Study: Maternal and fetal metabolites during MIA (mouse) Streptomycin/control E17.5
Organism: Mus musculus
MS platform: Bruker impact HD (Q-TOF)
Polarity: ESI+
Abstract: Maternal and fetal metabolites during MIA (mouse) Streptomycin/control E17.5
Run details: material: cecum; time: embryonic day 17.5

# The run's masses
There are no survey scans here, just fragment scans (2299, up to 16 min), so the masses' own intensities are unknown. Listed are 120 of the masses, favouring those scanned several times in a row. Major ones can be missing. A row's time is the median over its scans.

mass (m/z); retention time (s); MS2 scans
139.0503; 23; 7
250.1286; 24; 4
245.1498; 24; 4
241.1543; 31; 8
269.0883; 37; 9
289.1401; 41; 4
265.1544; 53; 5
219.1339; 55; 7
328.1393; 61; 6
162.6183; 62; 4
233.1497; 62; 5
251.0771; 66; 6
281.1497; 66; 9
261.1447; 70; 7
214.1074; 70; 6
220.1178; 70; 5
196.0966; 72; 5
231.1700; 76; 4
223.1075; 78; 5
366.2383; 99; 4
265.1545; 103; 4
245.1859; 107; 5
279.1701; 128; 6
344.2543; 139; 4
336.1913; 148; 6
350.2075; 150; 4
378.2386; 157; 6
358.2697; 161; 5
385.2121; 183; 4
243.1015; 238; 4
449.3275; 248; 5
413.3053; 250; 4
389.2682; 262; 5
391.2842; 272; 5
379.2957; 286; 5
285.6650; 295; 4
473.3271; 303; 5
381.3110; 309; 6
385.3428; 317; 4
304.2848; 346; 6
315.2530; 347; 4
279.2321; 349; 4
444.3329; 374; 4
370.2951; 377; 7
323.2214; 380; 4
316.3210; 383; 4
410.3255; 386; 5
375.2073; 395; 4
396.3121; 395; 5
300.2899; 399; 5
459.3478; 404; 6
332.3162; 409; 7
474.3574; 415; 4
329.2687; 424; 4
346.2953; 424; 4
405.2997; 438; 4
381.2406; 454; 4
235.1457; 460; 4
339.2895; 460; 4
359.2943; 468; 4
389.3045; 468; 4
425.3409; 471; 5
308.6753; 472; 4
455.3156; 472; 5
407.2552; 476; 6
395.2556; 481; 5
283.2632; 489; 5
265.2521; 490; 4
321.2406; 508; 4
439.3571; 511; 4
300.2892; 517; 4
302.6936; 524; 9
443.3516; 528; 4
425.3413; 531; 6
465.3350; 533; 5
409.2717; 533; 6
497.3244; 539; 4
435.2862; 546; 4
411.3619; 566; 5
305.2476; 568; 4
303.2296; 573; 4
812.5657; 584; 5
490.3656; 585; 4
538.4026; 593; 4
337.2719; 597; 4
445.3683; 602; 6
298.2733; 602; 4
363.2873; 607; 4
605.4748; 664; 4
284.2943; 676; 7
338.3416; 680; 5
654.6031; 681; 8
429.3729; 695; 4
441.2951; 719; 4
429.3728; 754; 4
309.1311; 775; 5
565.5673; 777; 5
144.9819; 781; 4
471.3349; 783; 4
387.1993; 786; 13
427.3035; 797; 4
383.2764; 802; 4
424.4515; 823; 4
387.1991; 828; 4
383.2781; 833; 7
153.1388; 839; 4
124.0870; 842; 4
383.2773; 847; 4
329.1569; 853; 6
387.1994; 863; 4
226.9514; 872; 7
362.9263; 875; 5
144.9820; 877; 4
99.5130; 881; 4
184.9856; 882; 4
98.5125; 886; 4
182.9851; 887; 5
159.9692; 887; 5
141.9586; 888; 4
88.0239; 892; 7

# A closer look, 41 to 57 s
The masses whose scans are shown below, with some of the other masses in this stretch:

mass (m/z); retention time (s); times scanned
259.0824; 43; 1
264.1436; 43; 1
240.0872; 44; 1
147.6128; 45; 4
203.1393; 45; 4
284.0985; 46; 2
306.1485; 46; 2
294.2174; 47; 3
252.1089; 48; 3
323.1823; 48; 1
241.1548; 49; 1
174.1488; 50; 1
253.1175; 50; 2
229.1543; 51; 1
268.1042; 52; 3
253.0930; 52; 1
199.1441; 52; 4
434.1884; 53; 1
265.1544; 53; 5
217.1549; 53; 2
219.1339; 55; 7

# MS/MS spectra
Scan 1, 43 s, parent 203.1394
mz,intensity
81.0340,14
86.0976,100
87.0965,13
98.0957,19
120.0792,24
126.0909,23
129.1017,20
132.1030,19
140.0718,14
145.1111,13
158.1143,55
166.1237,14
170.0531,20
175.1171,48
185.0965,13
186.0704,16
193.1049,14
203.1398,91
C9H19N2O3+; most likely C9H18N2O3 as [M+H]+. No structure assigned.

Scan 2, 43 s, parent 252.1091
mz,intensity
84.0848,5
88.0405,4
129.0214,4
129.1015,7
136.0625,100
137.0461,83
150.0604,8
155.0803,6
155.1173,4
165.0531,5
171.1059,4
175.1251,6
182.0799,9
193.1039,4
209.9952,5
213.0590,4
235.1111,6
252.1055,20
Ion formula probably C10H14N5O3+. Confidence 0.69.
Annotated peaks: 137.0461 C5H5N4O+; 136.0625 C5H6N5+; 88.0405 C3H6NO2+
Structure candidates for C10H13N5O3 [M+H]+, most likely first: cordycepin, Nc1ncnc2c1ncn2C1OC(CO)CC1O, p=0.10; Oxetanocin A, Nc1ncnc2c1ncn2C1OC(CO)C1CO, p=0.03; other, p=0.87

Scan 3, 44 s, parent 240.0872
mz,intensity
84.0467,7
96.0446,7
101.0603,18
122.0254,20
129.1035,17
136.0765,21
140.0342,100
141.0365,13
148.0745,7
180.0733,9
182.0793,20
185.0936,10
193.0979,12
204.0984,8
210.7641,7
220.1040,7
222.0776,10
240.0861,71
C11H14NO5+; most likely C11H13NO5 as [M+H]+. No structure assigned. Confidence 0.83.
Annotated peaks: 240.0861 C11H14NO5+ precursor; 222.0776 C11H12NO4+ loss of H2O; 148.0745 C9H10NO+ loss of C2H4O4; 140.0342 C6H6NO3+; 136.0765 C8H10NO+; 101.0603 C5H9O2+; 96.0446 C5H6NO+

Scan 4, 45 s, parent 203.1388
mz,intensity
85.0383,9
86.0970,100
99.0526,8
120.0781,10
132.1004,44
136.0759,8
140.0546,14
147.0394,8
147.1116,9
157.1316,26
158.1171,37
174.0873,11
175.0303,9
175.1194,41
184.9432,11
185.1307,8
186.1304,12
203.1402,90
C9H19N2O3+; most likely C9H18N2O3 as [M+H]+. No structure assigned. Confidence 0.83.
Annotated peaks: 203.1402 C9H19N2O3+ precursor; 158.1171 C8H16NO2+ loss of CH3NO; 147.1116 C6H15N2O2+ loss of C3H4O; 136.0759 C8H10NO+; 86.0970 C5H12N+
Structure candidates for C9H18N2O3 [M+H]+, most likely first: H-Beta-Ala-Leu-OH, CC(C)CC(NC(=O)CCN)C(=O)O, p=0.18; Ala-Ile, CCC(C)C(NC(=O)C(C)N)C(=O)O, p=0.10; Ala-Leu, CC(C)CC(NC(=O)C(C)N)C(=O)O, p=0.07; other, p=0.65

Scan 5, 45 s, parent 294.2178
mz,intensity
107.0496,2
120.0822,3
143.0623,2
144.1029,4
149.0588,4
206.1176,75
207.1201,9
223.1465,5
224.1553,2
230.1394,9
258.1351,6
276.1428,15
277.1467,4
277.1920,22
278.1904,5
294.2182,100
C16H28N3O2+; most likely C16H27N3O2 as [M+H]+. No structure assigned. Confidence 0.93.
Annotated peaks: 294.2182 C16H28N3O2+ precursor; 277.1920 C16H25N2O2+ loss of NH3; 206.1176 C12H16NO2+ loss of C4H12N2; 149.0588 C9H9O2+; 144.1029 C7H14NO2+

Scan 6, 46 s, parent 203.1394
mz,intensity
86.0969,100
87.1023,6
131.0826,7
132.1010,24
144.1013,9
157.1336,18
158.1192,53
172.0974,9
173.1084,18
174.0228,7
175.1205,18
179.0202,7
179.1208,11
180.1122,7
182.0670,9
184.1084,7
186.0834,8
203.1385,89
C9H19N2O3+; most likely C9H18N2O3 as [M+H]+. No structure assigned. Confidence 0.85.
Annotated peaks: 203.1385 C9H19N2O3+ precursor; 172.0974 C8H14NO3+ loss of CH5N; 157.1336 C8H17N2O+ loss of CH2O2; 144.1013 C7H14NO2+ loss of C2H5NO; 132.1010 C6H14NO2+ loss of C3H5NO; 131.0826 C5H11N2O2+ loss of C4H8O; 86.0969 C5H12N+
Structure candidates for C9H18N2O3 [M+H]+, most likely first: Ala-Ile, CCC(C)C(NC(=O)C(C)N)C(=O)O, p=0.07; H-Beta-Ala-Leu-OH, CC(C)CC(NC(=O)CCN)C(=O)O, p=0.07; other, p=0.86

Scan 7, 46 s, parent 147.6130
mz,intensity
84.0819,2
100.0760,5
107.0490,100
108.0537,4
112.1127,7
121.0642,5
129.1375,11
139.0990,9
No confident match or formula.

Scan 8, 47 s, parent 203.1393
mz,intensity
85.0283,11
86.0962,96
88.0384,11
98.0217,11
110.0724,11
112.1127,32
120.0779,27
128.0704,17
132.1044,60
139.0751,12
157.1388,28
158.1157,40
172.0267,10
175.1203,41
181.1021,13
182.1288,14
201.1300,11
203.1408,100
C9H19N2O3+; most likely C9H18N2O3 as [M+H]+. No structure assigned. Confidence 0.81. Class: Carboxylic acids and derivatives.
Annotated peaks: 203.1408 C9H19N2O3+ precursor; 139.0751 C8H11O2+; 128.0704 C6H10NO2+ loss of C3H9NO; 112.1127 C7H14N+ loss of C2H5NO3; 88.0384 C3H6NO2+; 86.0962 C5H12N+; 85.0283 C4H5O2+
Structure candidates for C9H18N2O3 [M+H]+, most likely first: Ala-Ile, CCC(C)C(NC(=O)C(C)N)C(=O)O, p=0.14; Ala-Leu, CC(C)CC(NC(=O)C(C)N)C(=O)O, p=0.10; H-Beta-Ala-Leu-OH, CC(C)CC(NC(=O)CCN)C(=O)O, p=0.04; other, p=0.72

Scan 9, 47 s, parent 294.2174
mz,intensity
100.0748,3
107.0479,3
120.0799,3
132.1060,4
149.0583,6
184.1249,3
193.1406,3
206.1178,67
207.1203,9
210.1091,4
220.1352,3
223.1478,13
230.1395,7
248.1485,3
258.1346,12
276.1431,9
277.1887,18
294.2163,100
C16H28N3O2+; most likely C16H27N3O2 as [M+H]+. No structure assigned. Confidence 0.89.
Annotated peaks: 294.2163 C16H28N3O2+ precursor; 206.1178 C12H16NO2+ loss of C4H12N2; 100.0748 C5H10NO+

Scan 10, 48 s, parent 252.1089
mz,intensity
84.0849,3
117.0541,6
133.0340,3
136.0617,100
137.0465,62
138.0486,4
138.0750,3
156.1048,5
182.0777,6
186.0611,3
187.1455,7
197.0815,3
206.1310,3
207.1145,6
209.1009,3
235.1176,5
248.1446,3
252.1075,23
C10H14N5O3+; most likely C10H13N5O3 as [M+H]+. No structure assigned. This scan alone may not settle the call. Confidence 0.77.
Annotated peaks: 252.1075 C10H14N5O3+ precursor; 137.0465 C5H5N4O+; 136.0617 C5H6N5+; 117.0541 C5H9O3+
Structure candidates for C10H13N5O3 [M+H]+, most likely first: cordycepin, Nc1ncnc2c1ncn2C1OC(CO)CC1O, p=0.18; 5'-deoxyadenosine, CC1OC(n2cnc3c(N)ncnc32)C(O)C1O, p=0.04; other, p=0.78

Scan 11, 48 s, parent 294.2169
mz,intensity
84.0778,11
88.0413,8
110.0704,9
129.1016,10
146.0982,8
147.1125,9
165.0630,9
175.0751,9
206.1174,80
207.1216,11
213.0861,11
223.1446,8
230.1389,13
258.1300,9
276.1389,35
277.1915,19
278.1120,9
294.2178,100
C16H28N3O2+; most likely C16H27N3O2 as [M+H]+. No structure assigned. This scan alone may not settle the call. Confidence 0.86.
Annotated peaks: 294.2178 C16H28N3O2+ precursor; 277.1915 C16H25N2O2+ loss of NH3; 223.1446 C12H19N2O2+ loss of C4H9N; 206.1174 C12H16NO2+ loss of C4H12N2; 147.1125 C6H15N2O2+; 129.1016 C6H13N2O+; 110.0704 C5H8N3+

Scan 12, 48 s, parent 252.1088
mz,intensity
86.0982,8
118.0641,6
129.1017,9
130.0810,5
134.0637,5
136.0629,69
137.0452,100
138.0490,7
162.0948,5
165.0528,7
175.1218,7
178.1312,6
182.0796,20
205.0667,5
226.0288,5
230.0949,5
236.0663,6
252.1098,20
C10H14N5O3+; most likely C10H13N5O3 as [M+H]+. No structure assigned. Confidence 0.87. Class: Imidazopyrimidines.
Annotated peaks: 252.1098 C10H14N5O3+ precursor; 137.0452 C5H5N4O+; 118.0641 C8H8N+
Structure candidates for C10H13N5O3 [M+H]+, most likely first: cordycepin, Nc1ncnc2c1ncn2C1OC(CO)CC1O, p=0.25; Oxetanocin A, Nc1ncnc2c1ncn2C1OC(CO)C1CO, p=0.06; 5'-deoxyadenosine, CC1OC(n2cnc3c(N)ncnc32)C(O)C1O, p=0.03; other, p=0.66

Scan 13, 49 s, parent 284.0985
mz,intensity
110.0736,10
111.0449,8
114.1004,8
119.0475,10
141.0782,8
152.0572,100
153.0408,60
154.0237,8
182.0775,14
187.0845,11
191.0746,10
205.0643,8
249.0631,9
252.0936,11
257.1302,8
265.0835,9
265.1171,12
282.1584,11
Ion formula probably C10H14N5O5+. Confidence 0.69.
Annotated peaks: 249.0631 C10H9N4O4+ loss of H2O + NH3; 154.0237 C5H4N3O3+; 153.0408 C5H5N4O2+; 152.0572 C5H6N5O+; 111.0449 C6H7O2+
Structure candidates for C10H13N5O5 [M+H]+, most likely first: Guanosine, Nc1nc2c(ncn2C2OC(CO)C(O)C2O)c(=O)[nH]1, p=0.22; Nc1nc2c(ncn2CC2OC(O)C(O)C2O)c(=O)[nH]1, p=0.03; other, p=0.75

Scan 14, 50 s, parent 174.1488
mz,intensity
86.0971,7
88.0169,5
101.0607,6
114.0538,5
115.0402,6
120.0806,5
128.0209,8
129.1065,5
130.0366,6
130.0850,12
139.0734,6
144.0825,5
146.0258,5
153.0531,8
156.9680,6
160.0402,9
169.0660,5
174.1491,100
C9H20NO2+; most likely C9H19NO2 as [M+H]+. No structure assigned.

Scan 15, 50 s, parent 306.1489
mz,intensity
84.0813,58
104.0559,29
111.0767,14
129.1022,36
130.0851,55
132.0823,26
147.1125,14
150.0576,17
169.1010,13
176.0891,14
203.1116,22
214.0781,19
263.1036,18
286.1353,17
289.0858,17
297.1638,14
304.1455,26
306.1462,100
Low-mass fragments fit 169.1010 C13H13+, 84.0813 C5H10N+.

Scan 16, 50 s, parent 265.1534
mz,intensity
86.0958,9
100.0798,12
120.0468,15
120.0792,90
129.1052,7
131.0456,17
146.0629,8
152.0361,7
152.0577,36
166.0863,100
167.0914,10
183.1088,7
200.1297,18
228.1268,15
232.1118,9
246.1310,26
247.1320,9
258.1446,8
C14H21N2O3+; most likely C14H20N2O3 as [M+H]+. No structure assigned. This scan alone may not settle the call. Confidence 0.86.
Annotated peaks: 200.1297 C10H18NO3+ loss of C4H3N; 166.0863 C9H12NO2+ loss of C5H9NO; 131.0456 C4H7N2O3+; 86.0958 C5H12N+
Structure candidates for C14H20N2O3 [M+H]+, most likely first: 2-(5-aminopentanoylamino)-3-phenylpropanoic acid, NCCCCC(=O)NC(Cc1ccccc1)C(=O)O, p=0.19; 2-(4-aminopentanoylamino)-3-phenylpropanoic acid, CC(N)CCC(=O)NC(Cc1ccccc1)C(=O)O, p=0.09; 2-[(4-amino-2-methylbutanoyl)amino]-3-phenylpropanoic acid, CC(CCN)C(=O)NC(Cc1ccccc1)C(=O)O, p=0.03; other, p=0.69

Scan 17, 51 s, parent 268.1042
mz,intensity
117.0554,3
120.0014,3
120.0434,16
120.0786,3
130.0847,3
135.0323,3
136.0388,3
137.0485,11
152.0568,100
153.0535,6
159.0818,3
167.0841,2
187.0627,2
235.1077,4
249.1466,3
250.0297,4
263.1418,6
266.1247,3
C10H14N5O4+; most likely C10H13N5O4 as [M+H]+. No structure assigned. Confidence 0.97.
Annotated peaks: 152.0568 C5H6N5O+

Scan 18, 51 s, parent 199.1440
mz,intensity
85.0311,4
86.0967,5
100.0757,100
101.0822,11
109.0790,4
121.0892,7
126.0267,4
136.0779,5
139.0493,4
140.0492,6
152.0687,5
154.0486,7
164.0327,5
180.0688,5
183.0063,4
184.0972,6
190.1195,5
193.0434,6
Composition C10H19N2O2+; not identified further. Confidence 0.94.
Annotated peaks: 100.0757 C5H10NO+ loss of C5H9NO; 86.0967 C5H12N+

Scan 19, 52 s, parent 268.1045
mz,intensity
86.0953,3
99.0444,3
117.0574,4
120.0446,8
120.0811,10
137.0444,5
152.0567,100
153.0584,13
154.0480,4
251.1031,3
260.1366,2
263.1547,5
Tentatively 2'-Deoxyguanosine, N=c1nc(O)c2ncn(C3CC(O)C(CO)O3)c2[nH]1 (C10H13N5O4, [M+H]+). Confidence 0.56. Class: Purine nucleosides.
Annotated peaks: 152.0567 C5H6N5O+; 120.0811 C8H10N+; 120.0446 C7H6NO+
Structure candidates for C10H13N5O4 [M+H]+, most likely first: 2'-Deoxyguanosine, N=c1nc(O)c2ncn(C3CC(O)C(CO)O3)c2[nH]1, p=0.56; Nc1nc(=O)c2ncn(C3OC(CO)CC3O)c2[nH]1, p=0.04; other, p=0.40

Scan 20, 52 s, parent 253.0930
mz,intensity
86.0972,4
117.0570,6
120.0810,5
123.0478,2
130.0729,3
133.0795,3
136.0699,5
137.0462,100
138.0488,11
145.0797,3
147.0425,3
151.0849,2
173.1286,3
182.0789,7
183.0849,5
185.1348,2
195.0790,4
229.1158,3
[M+H]+ of C10H12N4O4; a weak lead is Deoxyinosine, O=c1[nH]cnc2c1ncn2C1CC(O)C(CO)O1 or something close to it. Confidence 0.55.
Annotated peaks: 137.0462 C5H5N4O+; 120.0810 C8H10N+
Structure candidates for C10H12N4O4 [M+H]+, most likely first: Deoxyinosine, O=c1[nH]cnc2c1ncn2C1CC(O)C(CO)O1, p=0.18; O=c1[nH]cnc2c1ncn2C1OC(CO)CC1O, p=0.07; other, p=0.75

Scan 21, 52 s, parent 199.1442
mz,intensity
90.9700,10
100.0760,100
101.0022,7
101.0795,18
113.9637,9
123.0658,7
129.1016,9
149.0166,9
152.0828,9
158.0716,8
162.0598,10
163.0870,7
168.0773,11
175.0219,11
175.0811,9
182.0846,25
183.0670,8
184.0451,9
Ion formula probably C10H19N2O2+. Confidence 0.67.
Annotated peaks: 129.1016 C6H13N2O+ loss of C4H6O; 100.0760 C5H10NO+ loss of C5H9NO

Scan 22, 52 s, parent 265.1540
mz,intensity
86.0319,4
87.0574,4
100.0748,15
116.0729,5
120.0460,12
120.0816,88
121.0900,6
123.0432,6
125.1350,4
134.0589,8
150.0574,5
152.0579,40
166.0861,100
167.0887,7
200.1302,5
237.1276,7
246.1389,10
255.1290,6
Ion formula probably C14H21N2O3+. Confidence 0.58.
Annotated peaks: 166.0861 C9H12NO2+ loss of C5H9NO; 134.0589 C8H8NO+; 123.0432 C7H7O2+; 120.0816 C8H10N+; 100.0748 C5H10NO+
Structure candidates for C14H20N2O3 [M+H]+, most likely first: 2-(5-aminopentanoylamino)-3-phenylpropanoic acid, NCCCCC(=O)NC(Cc1ccccc1)C(=O)O, p=0.20; other, p=0.80

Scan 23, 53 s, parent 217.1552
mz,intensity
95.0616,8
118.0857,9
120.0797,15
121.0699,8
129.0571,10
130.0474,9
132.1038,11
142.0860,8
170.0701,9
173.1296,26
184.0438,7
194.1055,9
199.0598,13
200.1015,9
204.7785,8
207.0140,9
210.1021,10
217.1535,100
Ion formula probably C10H21N2O3+. Another ion of the same compound would help confirm this.

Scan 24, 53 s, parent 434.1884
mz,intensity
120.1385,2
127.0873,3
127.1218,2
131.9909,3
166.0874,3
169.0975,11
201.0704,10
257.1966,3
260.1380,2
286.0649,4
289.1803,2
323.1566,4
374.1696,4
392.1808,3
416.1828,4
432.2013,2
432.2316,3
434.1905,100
Low-mass fragments fit 127.1218 C7H15N2+, 127.0873 C6H11N2O+.

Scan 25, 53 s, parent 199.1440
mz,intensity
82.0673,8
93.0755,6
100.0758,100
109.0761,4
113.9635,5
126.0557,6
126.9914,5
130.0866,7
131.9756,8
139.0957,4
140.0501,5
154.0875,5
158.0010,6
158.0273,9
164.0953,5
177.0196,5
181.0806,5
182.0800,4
Composition C10H19N2O2+; not identified further. Confidence 0.94.
Annotated peaks: 154.0875 C8H12NO2+ loss of C2H7N; 130.0866 C6H12NO2+ loss of C4H7N; 126.0557 C6H8NO2+ loss of C4H11N; 100.0758 C5H10NO+ loss of C5H9NO

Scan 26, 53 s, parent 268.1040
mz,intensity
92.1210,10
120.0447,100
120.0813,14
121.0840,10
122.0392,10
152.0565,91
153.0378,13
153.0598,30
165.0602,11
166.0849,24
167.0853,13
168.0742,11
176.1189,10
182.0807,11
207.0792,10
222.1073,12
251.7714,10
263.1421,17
Ion formula probably C10H14N5O4+. Confidence 0.58.
Annotated peaks: 152.0565 C5H6N5O+; 120.0813 C8H10N+; 120.0447 C7H6NO+
Structure candidates for C10H13N5O4 [M+H]+, most likely first: Nc1nc(=O)c2ncn(C3OC(CO)CC3O)c2[nH]1, p=0.08; Oxetanocin G, N=c1nc(O)c2ncn(C3OC(CO)C3CO)c2[nH]1, p=0.03; other, p=0.89

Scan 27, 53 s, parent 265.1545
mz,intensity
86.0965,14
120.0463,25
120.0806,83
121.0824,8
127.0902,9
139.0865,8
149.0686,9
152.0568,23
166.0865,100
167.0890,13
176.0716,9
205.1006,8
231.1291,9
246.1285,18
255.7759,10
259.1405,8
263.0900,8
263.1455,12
C14H21N2O3+; most likely C14H20N2O3 as [M+H]+. No structure assigned. Confidence 0.74. Class: Carboxylic acids and derivatives.
Annotated peaks: 176.0716 C10H10NO2+ loss of C4H11NO; 166.0865 C9H12NO2+ loss of C5H9NO; 139.0865 C7H11N2O+; 120.0806 C8H10N+; 86.0965 C5H12N+
Structure candidates for C14H20N2O3 [M+H]+, most likely first: 2-(5-aminopentanoylamino)-3-phenylpropanoic acid, NCCCCC(=O)NC(Cc1ccccc1)C(=O)O, p=0.32; 2-(butan-2-ylcarbamoylamino)-3-phenylpropanoic acid, CCC(C)NC(=O)NC(Cc1ccccc1)C(=O)O, p=0.05; Valylphenylalanine, CC(C)C(N)C(=O)NC(Cc1ccccc1)C(=O)O, p=0.05; other, p=0.58

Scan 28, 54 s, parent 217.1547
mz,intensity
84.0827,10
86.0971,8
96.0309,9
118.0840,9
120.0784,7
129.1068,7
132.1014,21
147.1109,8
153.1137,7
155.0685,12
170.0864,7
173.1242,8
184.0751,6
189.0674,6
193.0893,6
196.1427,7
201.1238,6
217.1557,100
Ion formula probably C10H21N2O3+. Another ion of the same compound would help confirm this.

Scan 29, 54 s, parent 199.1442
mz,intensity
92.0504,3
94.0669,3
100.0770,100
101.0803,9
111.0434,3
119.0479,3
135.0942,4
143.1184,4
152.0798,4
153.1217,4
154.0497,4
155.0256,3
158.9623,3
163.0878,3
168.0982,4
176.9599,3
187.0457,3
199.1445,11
Composition C10H19N2O2+; not identified further. Confidence 0.96.
Annotated peaks: 199.1445 C10H19N2O2+ precursor; 100.0770 C5H10NO+ loss of C5H9NO

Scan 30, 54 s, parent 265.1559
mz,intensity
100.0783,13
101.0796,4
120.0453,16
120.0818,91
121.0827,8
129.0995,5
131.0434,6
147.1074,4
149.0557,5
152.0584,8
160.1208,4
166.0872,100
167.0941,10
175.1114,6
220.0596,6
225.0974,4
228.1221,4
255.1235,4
[M+H]+ of C14H20N2O3; a weak lead is 2-(5-aminopentanoylamino)-3-phenylpropanoic acid, NCCCCC(=O)NC(Cc1ccccc1)C(=O)O or something close to it. Confidence 0.51.
Annotated peaks: 175.1114 C12H15O+ loss of C2H6N2O2; 166.0872 C9H12NO2+ loss of C5H9NO; 120.0818 C8H10N+; 120.0453 C7H6NO+
Structure candidates for C14H20N2O3 [M+H]+, most likely first: 2-(5-aminopentanoylamino)-3-phenylpropanoic acid, NCCCCC(=O)NC(Cc1ccccc1)C(=O)O, p=0.16; 2-(4-aminopentanoylamino)-3-phenylpropanoic acid, CC(N)CCC(=O)NC(Cc1ccccc1)C(=O)O, p=0.11; 2-[(4-amino-2-methylbutanoyl)amino]-3-phenylpropanoic acid, CC(CCN)C(=O)NC(Cc1ccccc1)C(=O)O, p=0.04; other, p=0.69

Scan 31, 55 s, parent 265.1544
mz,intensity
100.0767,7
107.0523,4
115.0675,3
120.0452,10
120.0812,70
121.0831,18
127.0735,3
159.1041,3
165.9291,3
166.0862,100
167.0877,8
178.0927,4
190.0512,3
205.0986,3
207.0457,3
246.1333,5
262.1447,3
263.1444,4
[M+H]+ of C14H20N2O3; a weak lead is 2-(5-aminopentanoylamino)-3-phenylpropanoic acid, NCCCCC(=O)NC(Cc1ccccc1)C(=O)O or something close to it. Confidence 0.51.
Annotated peaks: 166.0862 C9H12NO2+ loss of C5H9NO; 120.0812 C8H10N+; 120.0452 C7H6NO+; 100.0767 C5H10NO+
Structure candidates for C14H20N2O3 [M+H]+, most likely first: 2-(5-aminopentanoylamino)-3-phenylpropanoic acid, NCCCCC(=O)NC(Cc1ccccc1)C(=O)O, p=0.16; 2-(4-aminopentanoylamino)-3-phenylpropanoic acid, CC(N)CCC(=O)NC(Cc1ccccc1)C(=O)O, p=0.11; 2-[(4-amino-2-methylbutanoyl)amino]-3-phenylpropanoic acid, CC(CCN)C(=O)NC(Cc1ccccc1)C(=O)O, p=0.04; other, p=0.69

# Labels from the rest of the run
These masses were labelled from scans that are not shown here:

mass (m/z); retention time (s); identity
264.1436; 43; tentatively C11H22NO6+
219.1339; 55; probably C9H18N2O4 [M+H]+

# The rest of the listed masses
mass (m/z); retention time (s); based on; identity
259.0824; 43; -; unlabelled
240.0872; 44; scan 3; probably C11H13NO5 [M+H]+
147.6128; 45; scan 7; unlabelled
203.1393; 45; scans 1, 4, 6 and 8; probably C9H18N2O3 [M+H]+
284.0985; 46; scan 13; tentatively C10H14N5O5+
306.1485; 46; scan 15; unlabelled
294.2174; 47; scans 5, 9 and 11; probably C16H27N3O2 [M+H]+
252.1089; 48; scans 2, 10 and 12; probably C10H13N5O3 [M+H]+
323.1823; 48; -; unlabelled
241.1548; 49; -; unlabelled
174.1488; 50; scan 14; probably C9H19NO2 [M+H]+
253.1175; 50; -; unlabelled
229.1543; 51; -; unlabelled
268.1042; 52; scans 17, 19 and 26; tentatively 2'-Deoxyguanosine, C10H13N5O4 [M+H]+
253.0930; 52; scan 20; tentatively Deoxyinosine or an isomer, C10H12N4O4 [M+H]+
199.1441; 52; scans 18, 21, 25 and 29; C10H19N2O2+
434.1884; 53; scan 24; unlabelled
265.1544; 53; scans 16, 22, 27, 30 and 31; tentatively 2-(5-aminopentanoylamino)-3-phenylpropanoic acid or an isomer, C14H20N2O3 [M+H]+
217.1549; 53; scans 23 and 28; tentatively C10H21N2O3+